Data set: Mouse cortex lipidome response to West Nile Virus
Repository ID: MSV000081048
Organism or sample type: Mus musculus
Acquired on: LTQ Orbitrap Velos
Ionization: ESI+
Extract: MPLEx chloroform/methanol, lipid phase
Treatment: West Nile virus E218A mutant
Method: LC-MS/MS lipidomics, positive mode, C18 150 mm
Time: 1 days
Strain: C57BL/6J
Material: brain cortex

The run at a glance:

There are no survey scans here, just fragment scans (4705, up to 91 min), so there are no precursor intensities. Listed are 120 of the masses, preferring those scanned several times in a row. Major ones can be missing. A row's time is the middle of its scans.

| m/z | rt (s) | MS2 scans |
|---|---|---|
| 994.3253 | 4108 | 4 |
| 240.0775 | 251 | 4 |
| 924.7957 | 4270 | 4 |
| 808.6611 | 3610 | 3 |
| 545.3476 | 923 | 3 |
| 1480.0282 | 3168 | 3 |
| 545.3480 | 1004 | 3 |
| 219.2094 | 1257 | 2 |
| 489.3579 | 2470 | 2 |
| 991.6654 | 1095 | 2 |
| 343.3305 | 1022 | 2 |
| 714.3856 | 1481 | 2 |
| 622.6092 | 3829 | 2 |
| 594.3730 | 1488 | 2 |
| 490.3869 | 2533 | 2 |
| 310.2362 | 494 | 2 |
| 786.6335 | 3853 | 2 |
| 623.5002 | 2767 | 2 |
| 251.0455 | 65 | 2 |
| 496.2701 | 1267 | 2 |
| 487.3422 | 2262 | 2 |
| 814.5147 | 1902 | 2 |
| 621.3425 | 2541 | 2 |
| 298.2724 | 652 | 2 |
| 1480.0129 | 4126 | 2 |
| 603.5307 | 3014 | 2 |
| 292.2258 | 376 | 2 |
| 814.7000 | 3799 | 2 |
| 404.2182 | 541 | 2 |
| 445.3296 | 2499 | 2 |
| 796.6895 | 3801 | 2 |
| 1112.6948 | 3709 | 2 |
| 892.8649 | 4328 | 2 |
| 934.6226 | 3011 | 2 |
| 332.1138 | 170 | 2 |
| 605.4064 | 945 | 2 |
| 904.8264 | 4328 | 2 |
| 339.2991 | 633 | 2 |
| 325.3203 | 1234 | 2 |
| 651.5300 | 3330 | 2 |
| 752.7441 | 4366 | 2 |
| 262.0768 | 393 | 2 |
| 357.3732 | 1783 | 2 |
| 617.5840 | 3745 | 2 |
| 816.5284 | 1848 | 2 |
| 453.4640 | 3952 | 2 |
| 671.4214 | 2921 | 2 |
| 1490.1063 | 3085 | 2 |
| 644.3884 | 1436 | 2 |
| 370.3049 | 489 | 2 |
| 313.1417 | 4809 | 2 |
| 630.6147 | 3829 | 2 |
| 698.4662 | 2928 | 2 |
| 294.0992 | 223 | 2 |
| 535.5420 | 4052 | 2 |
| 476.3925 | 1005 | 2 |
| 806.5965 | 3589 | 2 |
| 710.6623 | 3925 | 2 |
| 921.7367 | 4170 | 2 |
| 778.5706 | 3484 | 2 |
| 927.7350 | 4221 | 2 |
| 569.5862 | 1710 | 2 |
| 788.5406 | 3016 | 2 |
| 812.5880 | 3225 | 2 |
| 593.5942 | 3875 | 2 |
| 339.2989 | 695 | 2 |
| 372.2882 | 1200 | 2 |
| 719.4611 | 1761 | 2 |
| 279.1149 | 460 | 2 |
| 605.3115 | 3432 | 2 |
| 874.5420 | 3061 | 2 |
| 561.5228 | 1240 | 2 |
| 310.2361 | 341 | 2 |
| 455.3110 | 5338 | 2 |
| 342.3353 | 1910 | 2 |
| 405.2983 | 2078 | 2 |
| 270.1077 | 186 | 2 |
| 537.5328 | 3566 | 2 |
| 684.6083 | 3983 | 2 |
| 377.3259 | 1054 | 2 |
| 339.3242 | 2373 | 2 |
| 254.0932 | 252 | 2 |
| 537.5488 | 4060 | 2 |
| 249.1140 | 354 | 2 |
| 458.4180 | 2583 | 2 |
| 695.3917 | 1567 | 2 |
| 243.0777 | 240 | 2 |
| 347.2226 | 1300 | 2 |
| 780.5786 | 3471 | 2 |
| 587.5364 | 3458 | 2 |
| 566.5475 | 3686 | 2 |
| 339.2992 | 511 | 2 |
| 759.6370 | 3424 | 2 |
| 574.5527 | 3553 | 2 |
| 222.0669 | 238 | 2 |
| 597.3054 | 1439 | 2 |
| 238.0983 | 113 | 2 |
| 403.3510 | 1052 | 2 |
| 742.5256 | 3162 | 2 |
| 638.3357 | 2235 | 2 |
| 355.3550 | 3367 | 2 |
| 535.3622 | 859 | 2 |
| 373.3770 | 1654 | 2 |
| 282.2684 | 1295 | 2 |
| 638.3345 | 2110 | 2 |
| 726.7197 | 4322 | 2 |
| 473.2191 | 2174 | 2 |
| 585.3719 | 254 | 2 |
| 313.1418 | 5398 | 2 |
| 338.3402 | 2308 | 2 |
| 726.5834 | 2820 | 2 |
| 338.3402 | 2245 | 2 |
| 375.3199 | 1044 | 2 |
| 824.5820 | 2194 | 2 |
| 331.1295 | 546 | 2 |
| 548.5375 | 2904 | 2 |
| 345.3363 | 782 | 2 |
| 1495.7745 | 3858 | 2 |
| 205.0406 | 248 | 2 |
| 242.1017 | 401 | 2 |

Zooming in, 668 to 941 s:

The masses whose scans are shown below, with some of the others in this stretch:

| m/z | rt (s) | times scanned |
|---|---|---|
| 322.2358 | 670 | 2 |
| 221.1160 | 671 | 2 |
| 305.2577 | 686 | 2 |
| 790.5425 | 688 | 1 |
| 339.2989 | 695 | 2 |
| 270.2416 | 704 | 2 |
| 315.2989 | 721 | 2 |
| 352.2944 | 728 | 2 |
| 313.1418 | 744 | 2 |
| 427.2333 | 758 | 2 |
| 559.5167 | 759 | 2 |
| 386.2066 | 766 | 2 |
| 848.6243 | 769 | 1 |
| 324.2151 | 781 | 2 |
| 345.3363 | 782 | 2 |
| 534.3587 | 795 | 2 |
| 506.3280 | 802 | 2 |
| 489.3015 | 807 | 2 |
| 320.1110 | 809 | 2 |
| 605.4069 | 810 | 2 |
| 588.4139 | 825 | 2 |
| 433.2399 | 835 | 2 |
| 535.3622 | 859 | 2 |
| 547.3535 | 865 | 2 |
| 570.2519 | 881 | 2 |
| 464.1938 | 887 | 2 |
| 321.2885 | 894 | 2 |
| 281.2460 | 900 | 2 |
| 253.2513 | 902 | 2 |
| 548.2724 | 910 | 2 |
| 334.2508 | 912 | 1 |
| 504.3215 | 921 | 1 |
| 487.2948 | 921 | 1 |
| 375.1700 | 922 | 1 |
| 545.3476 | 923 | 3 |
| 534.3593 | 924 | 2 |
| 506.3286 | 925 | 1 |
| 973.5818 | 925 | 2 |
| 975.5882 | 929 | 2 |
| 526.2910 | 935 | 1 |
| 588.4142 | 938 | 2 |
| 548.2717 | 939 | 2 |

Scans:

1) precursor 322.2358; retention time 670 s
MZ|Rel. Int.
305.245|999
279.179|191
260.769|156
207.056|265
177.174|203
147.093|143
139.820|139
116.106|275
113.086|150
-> Best ion formula, uncertain: C19H32NO3+.

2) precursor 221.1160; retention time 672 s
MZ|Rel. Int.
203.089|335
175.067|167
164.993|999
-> Ion formula C13H17O3+; adduct and structure open. A better scan would help confirm this. Some main peaks are unassigned, so the spectrum may be mixed.

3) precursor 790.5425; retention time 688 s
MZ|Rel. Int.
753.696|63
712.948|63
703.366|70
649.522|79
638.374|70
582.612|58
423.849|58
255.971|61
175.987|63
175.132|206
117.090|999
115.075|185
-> By mass alone: 117.090 C6H13O2+, 115.075 C6H11O2+. Formula: undetermined. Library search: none.

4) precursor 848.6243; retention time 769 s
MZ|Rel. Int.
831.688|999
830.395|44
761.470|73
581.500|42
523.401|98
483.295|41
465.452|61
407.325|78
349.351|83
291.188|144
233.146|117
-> Ion formula C42H90NO15+; adduct and structure open. A better scan would help confirm this. Some main peaks are unassigned, so the spectrum may be mixed.

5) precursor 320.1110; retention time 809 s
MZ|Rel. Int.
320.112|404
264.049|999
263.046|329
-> Best ion formula, uncertain: C16H16FN2O4+. What was isolated is the M+1 isotope of that ion.

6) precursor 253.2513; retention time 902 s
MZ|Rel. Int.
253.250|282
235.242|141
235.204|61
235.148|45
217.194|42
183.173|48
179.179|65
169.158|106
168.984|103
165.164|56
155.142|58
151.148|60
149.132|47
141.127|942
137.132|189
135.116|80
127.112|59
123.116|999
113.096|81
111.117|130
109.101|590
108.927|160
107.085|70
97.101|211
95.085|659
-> Ion formula C17H33O+; adduct and structure open.
Annotated peaks:
- 253.250 C17H33O+ (precursor)
- 235.242 C17H31+ loss of H2O
- 179.179 C13H23+ loss of C4H10O
- 169.158 C11H21O+ loss of C6H12
- 165.164 C12H21+ loss of C5H12O
- 155.142 C10H19O+ loss of C7H14
- 151.148 C11H19+ loss of C6H14O
- 141.127 C9H17O+ loss of C8H16
- 137.132 C10H17+ loss of C7H16O
- 135.116 C10H15+
- 127.112 C8H15O+ loss of C9H18
- 123.116 C9H15+ loss of C8H18O
- 113.096 C7H13O+ loss of C10H20
- 111.117 C8H15+ loss of C9H18O
- 109.101 C8H13+ loss of C9H20O
- 107.085 C8H11+
- 97.101 C7H13+ loss of C10H20O
- 95.085 C7H11+ loss of C10H22O

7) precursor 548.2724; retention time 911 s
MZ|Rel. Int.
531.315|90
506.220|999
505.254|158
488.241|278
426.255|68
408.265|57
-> Ion formula C27H44NNaO7P+; adduct and structure open. A better scan would help confirm this. Some main peaks are unassigned, so the spectrum may be mixed.

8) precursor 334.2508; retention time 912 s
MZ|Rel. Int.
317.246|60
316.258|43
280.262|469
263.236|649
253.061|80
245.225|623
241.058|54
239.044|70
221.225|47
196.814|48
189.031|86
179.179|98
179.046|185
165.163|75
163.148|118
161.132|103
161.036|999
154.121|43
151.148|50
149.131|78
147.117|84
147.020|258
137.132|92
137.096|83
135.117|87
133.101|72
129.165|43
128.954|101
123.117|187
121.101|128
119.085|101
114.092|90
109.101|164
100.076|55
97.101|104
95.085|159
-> By mass alone: 165.163 C12H21+, 163.148 C12H19+, 161.132 C12H17+, 151.148 C11H19+, 149.131 C11H17+, 147.117 C11H15+, 137.132 C10H17+, 137.096 C9H13O+, 135.117 C10H15+, 133.101 C10H13+, 123.117 C9H15+, 121.101 C9H13+, 119.085 C9H11+, 114.092 C6H12NO+, 109.101 C8H13+, 100.076 C5H10NO+, 97.101 C7H13+, 95.085 C7H11+. Formula: undetermined. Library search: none.

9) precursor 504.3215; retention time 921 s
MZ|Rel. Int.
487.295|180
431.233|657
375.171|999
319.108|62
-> Best ion formula, uncertain: C29H47NO4P+.
Annotated peaks:
- 487.295 C29H44O4P+ loss of NH3
- 431.233 C25H36O4P+ loss of C4H11N
- 375.171 C21H28O4P+ loss of C8H19N
- 319.108 C17H20O4P+ loss of C12H27N
Chance of each structure for C29H43O4P [M+NH4]+:
- CC(C)(C)c1cc2c(c(C(C)(C)C)c1)OP(=O)(O)Oc1c(cc(C(C)(C)C)cc1C(C)(C)C)C2: 0.47
- none of these: 0.53

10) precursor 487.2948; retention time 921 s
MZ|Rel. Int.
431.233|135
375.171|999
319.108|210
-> [M+H]+ of C29H43O4P; best candidate, uncertain: CC(C)(C)c1cc2c(c(C(C)(C)C)c1)OP(=O)(O)Oc1c(cc(C(C)(C)C)cc1C(C)(C)C)C2. Class: Organic phosphoric acids and derivatives.
Annotated peaks:
- 431.233 C25H36O4P+ loss of C4H8
- 375.171 C21H28O4P+ loss of C8H16
- 319.108 C17H20O4P+ loss of C12H24
Chance of each structure for C29H43O4P [M+H]+:
- CC(C)(C)c1cc2c(c(C(C)(C)C)c1)OP(=O)(O)Oc1c(cc(C(C)(C)C)cc1C(C)(C)C)C2: 0.54
- CC(C)(C)c1ccc2c(C(C)(C)C)c1Cc1c(C(C)(C)C)ccc(c1C(C)(C)C)OP(=O)(O)O2: 0.04
- COP1(=O)Oc2c(cc(C(C)(C)C)cc2C(C)(C)C)-c2cc(C(C)(C)C)cc(C(C)(C)C)c2O1: 0.04
- CC(C)(C)c1cc2c(c(C(C)(C)C)c1)Cc1c(cc(C(C)(C)C)cc1C(C)(C)C)OP(=O)(O)O2: 0.04
- none of these: 0.34

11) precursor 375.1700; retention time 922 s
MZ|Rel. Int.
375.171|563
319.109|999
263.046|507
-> Best ion formula, uncertain: C21H28O4P+. Possibly formed in the source.
Annotated peaks:
- 375.171 C21H28O4P+ (precursor)
- 319.109 C17H20O4P+ loss of C4H8
- 263.046 C13H12O4P+ loss of C8H16

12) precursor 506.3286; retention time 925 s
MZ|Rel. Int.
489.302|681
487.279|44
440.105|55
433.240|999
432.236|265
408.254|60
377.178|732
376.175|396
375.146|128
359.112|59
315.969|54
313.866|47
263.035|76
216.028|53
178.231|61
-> Precursor loses NH3 to 489.302. Formula candidates: C29H48NO4S+, score 0.11. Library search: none.

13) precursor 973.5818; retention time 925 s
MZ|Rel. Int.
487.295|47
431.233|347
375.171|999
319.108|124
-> Comes out with scan 10, and together they fit one molecule, C29H43O4P, as [M+H]+ there and [2M+H]+ here. That would make the ion C58H87O8P2+.
Annotated peaks:
- 431.233 C25H36O4P+
- 375.171 C21H28O4P+
- 319.108 C17H20O4P+

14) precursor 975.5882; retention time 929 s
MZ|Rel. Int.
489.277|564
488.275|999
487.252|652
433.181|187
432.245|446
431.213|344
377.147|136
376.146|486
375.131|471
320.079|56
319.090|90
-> Best ion formula, uncertain: C58H87O8P2+. What was isolated is the M+2 isotope of that ion.

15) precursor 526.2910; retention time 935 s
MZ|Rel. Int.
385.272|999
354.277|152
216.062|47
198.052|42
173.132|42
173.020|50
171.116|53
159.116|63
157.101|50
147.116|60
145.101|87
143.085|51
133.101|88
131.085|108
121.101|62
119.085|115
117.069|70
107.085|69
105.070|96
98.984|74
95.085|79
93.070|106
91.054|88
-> [M+H]+ of LPE 22:6, C27H44NO7P (rule-based lipid annotation). The chain is known only by its carbons and double bonds.
Annotated peaks:
- 385.272 C25H37O3+ loss of C2H8NO4P
- 354.277 C24H36NO+ loss of C3H9O6P
- 216.062 C5H15NO6P+
- 198.052 C5H13NO5P+
- 173.132 C13H17+
- 173.020 C3H10O6P+
- 171.116 C13H15+
- 159.116 C12H15+
- 157.101 C12H13+
- 147.116 C11H15+
- 145.101 C11H13+
- 143.085 C11H11+
- 133.101 C10H13+
- 131.085 C10H11+
- 121.101 C9H13+
- 119.085 C9H11+
- 117.069 C9H9+
- 107.085 C8H11+
- 105.070 C8H9+
- 98.984 H4O4P+
- 95.085 C7H11+
- 93.070 C7H9+
- 91.054 C7H7+

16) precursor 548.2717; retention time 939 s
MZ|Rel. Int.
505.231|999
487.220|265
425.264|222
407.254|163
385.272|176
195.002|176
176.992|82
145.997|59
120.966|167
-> Appears at about the same time as scan 15, and the two masses fit one molecule, C27H44NO7P, as [M+H]+ there and [M+Na]+ here. Likely the lipid LPE 22:6 (C27H44NO7P, [M+Na]+).
Annotated peaks:
- 505.231 C25H39NaO7P+ loss of C2H5N
- 487.220 C25H37NaO6P+ loss of C2H7NO
- 407.254 C25H36NaO3+ loss of C2H8NO4P
- 385.272 C25H37O3+ loss of C2H7NNaO4P
- 195.002 C3H9NaO6P+
- 176.992 C3H7NaO5P+
- 145.997 C2H6NNaO3P+

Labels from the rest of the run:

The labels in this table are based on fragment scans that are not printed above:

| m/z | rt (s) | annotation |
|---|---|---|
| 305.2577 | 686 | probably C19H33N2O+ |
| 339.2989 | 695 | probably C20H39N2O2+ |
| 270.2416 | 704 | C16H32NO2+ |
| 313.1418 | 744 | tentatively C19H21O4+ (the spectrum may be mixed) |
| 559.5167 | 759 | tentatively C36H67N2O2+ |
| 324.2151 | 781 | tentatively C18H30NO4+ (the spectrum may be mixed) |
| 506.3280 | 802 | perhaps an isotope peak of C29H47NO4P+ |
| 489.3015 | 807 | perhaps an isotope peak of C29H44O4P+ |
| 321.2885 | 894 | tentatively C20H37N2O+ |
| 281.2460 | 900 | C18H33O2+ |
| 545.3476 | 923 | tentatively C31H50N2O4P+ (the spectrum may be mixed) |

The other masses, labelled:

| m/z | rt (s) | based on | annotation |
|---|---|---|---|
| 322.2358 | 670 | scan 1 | tentatively C19H32NO3+ |
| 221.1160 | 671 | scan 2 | probably C13H17O3+ (the spectrum may be mixed) |
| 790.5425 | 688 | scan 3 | unknown |
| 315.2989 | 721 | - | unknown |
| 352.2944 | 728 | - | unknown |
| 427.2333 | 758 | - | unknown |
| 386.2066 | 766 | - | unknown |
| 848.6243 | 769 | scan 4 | probably C42H90NO15+ (the spectrum may be mixed) |
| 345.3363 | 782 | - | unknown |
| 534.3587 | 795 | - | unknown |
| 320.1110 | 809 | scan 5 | perhaps an isotope peak of C16H16FN2O4+ |
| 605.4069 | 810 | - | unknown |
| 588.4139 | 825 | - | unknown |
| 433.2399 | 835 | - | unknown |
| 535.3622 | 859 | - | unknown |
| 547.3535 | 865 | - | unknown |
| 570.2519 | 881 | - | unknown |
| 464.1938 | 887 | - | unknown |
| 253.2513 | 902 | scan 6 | C17H33O+ |
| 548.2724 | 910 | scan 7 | probably C27H44NNaO7P+ (the spectrum may be mixed) |
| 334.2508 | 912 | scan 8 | unknown |
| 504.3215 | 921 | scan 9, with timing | probably [M+NH4]+ of the molecule that gives 487.2948 (C29H43O4P), usually a lab contaminant |
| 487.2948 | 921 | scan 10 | tentatively CC(C)(C)c1cc2c(c(C(C)(C)C)c1)OP(=O)(O)Oc1c(cc(C(C)(C)C)cc1C(C)(C)C)C2, C29H43O4P [M+H]+, usually a lab contaminant |
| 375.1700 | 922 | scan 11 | tentatively C21H28O4P+ |
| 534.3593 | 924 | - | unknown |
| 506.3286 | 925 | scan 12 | unknown |
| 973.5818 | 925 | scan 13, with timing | probably [2M+H]+ of the molecule that gives 487.2948 (C29H43O4P), usually a lab contaminant |
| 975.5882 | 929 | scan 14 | perhaps an isotope peak of C58H87O8P2+ |
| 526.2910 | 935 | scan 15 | LPE 22:6, C27H44NO7P [M+H]+ |
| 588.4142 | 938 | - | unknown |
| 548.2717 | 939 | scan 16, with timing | probably [M+Na]+ of the molecule that gives 526.2910 (LPE 22:6) |

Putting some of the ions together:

- At 921 s, 3 masses probably come from one molecule, tentatively CC(C)(C)c1cc2c(c(C(C)(C)C)c1)OP(=O)(O)Oc1c(cc(C(C)(C)C)cc1C(C)(C)C)C2 (C29H43O4P), usually a lab contaminant: 487.2948 [M+H]+, 504.3215 [M+NH4]+ and 973.5818 [2M+H]+.
- At 935 s, 2 masses probably come from one molecule, LPE 22:6 (C27H44NO7P): 526.2910 [M+H]+ and 548.2717 [M+Na]+.